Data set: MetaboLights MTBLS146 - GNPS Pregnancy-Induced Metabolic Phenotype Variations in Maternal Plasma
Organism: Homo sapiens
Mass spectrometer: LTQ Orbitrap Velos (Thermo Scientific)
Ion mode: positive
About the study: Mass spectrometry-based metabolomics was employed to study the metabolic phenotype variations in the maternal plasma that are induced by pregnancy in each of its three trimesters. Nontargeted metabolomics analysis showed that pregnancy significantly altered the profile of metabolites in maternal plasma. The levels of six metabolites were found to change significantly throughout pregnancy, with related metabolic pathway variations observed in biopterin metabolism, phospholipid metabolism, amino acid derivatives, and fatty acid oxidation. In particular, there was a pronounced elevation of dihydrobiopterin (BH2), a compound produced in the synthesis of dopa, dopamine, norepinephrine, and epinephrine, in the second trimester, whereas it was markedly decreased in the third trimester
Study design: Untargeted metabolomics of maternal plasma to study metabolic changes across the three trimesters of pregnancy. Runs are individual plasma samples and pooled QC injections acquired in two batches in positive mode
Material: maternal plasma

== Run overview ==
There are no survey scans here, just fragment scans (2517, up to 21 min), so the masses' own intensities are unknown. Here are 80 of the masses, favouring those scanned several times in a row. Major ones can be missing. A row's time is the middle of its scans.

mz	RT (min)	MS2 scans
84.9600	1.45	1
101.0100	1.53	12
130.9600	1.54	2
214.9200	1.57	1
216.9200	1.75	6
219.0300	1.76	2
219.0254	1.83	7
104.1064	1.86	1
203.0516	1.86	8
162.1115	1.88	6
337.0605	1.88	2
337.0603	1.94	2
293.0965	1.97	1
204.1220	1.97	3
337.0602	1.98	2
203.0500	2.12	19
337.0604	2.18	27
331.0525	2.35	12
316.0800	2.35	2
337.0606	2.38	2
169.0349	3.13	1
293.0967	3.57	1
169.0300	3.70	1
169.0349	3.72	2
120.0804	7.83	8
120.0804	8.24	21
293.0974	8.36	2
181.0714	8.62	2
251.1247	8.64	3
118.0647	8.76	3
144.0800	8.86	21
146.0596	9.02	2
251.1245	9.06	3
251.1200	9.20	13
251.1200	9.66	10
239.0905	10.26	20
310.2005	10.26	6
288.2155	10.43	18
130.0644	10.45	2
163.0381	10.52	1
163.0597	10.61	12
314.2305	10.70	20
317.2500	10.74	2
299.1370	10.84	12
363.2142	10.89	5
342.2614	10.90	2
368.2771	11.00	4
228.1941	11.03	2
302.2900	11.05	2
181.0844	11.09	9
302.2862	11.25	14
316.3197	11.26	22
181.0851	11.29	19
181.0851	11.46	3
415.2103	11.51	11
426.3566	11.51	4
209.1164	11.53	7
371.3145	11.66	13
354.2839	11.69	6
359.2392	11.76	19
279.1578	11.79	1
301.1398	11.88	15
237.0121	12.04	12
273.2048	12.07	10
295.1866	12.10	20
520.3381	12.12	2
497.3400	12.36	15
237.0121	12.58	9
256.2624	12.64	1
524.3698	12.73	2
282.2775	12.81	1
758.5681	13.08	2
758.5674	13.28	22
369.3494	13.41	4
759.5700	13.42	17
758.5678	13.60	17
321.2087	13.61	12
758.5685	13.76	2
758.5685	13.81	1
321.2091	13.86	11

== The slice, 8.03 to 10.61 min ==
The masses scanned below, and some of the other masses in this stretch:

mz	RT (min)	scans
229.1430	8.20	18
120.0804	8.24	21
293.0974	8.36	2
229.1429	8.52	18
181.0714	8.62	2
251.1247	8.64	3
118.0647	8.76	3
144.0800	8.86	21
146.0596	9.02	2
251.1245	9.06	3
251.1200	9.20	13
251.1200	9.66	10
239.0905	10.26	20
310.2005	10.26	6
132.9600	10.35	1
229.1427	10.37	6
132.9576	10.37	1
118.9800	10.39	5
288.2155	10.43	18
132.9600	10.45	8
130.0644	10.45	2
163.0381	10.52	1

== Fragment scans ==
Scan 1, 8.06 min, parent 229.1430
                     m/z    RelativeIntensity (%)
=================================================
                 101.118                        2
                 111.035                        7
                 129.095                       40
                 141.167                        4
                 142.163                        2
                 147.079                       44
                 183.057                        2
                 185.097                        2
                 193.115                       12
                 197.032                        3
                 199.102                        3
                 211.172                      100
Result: Tentative composition C12H21O4+. This scan alone may not settle the call. Much of the strong signal is not assigned to this ion.

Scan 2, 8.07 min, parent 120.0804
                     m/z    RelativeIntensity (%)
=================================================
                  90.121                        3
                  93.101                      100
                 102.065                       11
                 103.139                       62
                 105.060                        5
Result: Tentative composition C8H10N+. This scan alone may not settle the call. Much of the strong signal is not assigned to this ion.

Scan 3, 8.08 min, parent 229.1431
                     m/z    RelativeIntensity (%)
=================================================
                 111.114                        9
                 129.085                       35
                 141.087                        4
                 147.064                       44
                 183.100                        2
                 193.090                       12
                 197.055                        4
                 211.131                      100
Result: C12H21O4+; most likely C12H20O4 as [M+H]+. No structure assigned.
Peaks: 211.131 = C12H19O3+; 147.064 = C6H11O4+

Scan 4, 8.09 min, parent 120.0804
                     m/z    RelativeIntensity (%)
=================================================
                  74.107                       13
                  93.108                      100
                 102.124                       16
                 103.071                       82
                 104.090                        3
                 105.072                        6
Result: Tentative composition C8H10N+. This scan alone may not settle the call. Much of the strong signal is not assigned to this ion.

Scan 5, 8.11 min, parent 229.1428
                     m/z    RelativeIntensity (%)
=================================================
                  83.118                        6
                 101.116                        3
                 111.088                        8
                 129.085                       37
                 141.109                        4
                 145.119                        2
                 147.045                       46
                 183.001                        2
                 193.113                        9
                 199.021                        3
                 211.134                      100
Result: Tentative composition C12H21O4+.
Peaks: 211.134 = C12H19O3+

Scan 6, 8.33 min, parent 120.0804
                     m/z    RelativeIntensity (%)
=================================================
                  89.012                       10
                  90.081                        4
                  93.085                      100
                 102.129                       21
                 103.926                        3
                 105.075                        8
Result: Tentative composition C8H10N+. This scan alone may not settle the call. Much of the strong signal is not assigned to this ion.

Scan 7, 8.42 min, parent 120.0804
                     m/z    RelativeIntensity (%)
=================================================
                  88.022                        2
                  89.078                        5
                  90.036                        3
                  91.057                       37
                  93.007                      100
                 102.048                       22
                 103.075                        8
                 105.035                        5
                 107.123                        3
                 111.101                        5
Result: Tentative composition C8H10N+. This scan alone may not settle the call. Much of the strong signal is not assigned to this ion.

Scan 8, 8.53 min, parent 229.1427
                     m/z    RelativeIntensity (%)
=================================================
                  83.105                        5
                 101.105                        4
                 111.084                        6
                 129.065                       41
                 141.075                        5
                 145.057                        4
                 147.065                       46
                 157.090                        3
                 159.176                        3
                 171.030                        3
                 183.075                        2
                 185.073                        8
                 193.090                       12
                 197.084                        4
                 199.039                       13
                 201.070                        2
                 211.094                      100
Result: Tentative composition C12H21O4+. This scan alone may not settle the call. Much of the strong signal is not assigned to this ion.

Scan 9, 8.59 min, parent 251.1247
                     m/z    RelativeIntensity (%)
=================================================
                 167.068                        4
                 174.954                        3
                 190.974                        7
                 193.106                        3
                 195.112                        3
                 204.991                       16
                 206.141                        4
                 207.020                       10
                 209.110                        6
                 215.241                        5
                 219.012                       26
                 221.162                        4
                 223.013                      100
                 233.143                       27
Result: Tentative composition C12H20NaO4+. This ion alone may not settle the call. Much of the strong signal is not assigned to this ion.

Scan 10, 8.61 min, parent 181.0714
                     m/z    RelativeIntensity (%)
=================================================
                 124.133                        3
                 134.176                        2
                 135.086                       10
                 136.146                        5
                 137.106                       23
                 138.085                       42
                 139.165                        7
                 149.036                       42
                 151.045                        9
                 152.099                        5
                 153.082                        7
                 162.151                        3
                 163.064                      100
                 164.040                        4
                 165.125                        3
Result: Tentative composition C7H9N4O2+.

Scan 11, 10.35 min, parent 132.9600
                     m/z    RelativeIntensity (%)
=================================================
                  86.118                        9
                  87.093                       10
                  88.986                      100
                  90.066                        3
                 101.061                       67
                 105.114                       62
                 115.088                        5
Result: Likely inorganic or metal-containing ion. This scan alone may not settle the call.

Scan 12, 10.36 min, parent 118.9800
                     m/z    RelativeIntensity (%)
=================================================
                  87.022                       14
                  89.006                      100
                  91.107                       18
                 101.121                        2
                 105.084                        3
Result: Likely inorganic or metal-containing ion. This scan alone may not settle the call.

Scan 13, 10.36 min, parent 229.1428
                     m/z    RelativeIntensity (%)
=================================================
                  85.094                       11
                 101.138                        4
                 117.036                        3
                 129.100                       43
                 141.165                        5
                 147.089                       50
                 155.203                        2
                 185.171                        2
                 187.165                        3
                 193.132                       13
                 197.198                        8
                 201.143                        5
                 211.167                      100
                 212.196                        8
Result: Tentative composition C12H21O4+. This scan alone may not settle the call. Much of the strong signal is not assigned to this ion.

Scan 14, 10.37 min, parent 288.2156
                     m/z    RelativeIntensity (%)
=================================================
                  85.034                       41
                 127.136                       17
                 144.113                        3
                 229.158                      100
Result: Tentative composition C15H30NO4+. This scan alone may not settle the call. Much of the strong signal is not assigned to this ion.

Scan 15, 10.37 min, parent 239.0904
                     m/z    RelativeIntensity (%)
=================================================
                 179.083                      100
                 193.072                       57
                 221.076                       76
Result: Tentative composition C12H15O5+. This scan alone may not settle the call. Much of the strong signal is not assigned to this ion.

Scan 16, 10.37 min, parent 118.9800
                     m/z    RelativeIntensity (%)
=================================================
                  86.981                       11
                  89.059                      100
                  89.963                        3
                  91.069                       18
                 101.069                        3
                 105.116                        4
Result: Likely inorganic or metal-containing ion. This scan alone may not settle the call.

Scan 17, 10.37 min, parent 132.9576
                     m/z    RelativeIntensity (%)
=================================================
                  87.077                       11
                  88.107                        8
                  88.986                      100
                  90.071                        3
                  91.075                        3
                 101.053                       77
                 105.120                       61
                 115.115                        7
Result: Likely inorganic or metal-containing ion. This scan alone may not settle the call.

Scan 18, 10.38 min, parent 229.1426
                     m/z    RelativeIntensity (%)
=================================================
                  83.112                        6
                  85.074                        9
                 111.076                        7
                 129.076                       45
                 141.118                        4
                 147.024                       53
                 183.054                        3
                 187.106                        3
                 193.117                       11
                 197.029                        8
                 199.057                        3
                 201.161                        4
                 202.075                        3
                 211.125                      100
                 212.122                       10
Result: Tentative composition C12H21O4+. This scan alone may not settle the call. Much of the strong signal is not assigned to this ion.

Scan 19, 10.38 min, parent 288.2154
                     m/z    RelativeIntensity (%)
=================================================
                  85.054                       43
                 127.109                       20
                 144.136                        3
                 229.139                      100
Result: Composition C15H30NO4+; not identified further. This scan alone may not settle the call. Much of the strong signal is not assigned to this ion.

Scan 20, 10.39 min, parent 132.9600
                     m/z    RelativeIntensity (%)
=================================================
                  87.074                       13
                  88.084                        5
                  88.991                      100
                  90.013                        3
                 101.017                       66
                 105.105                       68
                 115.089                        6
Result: Likely inorganic or metal-containing ion. This scan alone may not settle the call.

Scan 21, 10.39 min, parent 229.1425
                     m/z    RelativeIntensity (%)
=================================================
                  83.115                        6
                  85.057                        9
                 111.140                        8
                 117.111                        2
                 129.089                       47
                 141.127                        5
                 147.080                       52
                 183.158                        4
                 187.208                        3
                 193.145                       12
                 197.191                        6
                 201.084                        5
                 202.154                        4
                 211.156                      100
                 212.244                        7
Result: Tentative composition C12H21O4+. This scan alone may not settle the call. Much of the strong signal is not assigned to this ion.

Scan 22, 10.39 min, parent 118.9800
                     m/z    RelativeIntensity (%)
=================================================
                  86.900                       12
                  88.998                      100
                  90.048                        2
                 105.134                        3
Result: Likely inorganic or metal-containing ion. This scan alone may not settle the call.

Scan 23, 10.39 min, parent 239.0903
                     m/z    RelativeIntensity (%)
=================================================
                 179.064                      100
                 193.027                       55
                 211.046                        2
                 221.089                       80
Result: Tentative composition C12H15O5+. This scan alone may not settle the call. Much of the strong signal is not assigned to this ion.

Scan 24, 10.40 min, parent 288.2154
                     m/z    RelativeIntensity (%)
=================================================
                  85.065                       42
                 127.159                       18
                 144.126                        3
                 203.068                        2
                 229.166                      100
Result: Tentative composition C15H30NO4+. This scan alone may not settle the call.
Peaks: 85.065 = C5H9O+

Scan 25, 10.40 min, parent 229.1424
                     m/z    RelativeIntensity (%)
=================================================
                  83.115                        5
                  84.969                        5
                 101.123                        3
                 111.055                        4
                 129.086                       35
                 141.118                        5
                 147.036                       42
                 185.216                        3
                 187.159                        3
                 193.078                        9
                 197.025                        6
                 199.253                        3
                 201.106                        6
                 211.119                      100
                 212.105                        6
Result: Tentative composition C12H21O4+. This scan alone may not settle the call. Much of the strong signal is not assigned to this ion.

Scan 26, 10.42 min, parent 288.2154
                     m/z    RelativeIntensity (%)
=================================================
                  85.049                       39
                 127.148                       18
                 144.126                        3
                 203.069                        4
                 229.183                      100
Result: Tentative composition C15H30NO4+. This scan alone may not settle the call. Much of the strong signal is not assigned to this ion.

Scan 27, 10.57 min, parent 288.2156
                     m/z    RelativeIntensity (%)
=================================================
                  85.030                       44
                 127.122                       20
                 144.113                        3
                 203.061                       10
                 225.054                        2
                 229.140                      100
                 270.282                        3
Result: Composition C15H30NO4+; not identified further. Much of the strong signal is not assigned to this ion.

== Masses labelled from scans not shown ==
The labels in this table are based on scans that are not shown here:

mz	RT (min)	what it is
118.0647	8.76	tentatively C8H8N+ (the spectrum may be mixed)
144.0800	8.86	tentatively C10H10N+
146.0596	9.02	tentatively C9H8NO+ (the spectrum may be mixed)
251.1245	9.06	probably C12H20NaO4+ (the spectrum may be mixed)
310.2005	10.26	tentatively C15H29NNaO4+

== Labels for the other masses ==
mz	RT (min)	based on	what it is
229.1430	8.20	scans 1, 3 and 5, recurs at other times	probably C12H20O4 [M+H]+ (perhaps background, or a peak's tail)
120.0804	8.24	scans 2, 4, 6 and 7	tentatively C8H10N+ (the spectrum may be mixed)
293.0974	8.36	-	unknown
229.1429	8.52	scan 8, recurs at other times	tentatively C12H21O4+ (the spectrum may be mixed) (perhaps background, or a peak's tail)
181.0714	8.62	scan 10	tentatively C7H9N4O2+
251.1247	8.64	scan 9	tentatively C12H20NaO4+ (the spectrum may be mixed)
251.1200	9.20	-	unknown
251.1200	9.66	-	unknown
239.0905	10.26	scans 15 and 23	tentatively C12H15O5+ (the spectrum may be mixed)
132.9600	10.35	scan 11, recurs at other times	probably an inorganic or metal-containing ion (perhaps background, or a peak's tail)
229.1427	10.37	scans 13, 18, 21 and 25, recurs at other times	tentatively C12H21O4+ (the spectrum may be mixed) (perhaps background, or a peak's tail)
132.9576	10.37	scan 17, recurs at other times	probably an inorganic or metal-containing ion (perhaps background, or a peak's tail)
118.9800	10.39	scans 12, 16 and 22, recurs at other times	probably an inorganic or metal-containing ion (perhaps background, or a peak's tail)
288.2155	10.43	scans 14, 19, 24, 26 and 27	tentatively C15H30NO4+ (the spectrum may be mixed)
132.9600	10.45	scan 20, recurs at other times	probably an inorganic or metal-containing ion (perhaps background, or a peak's tail)
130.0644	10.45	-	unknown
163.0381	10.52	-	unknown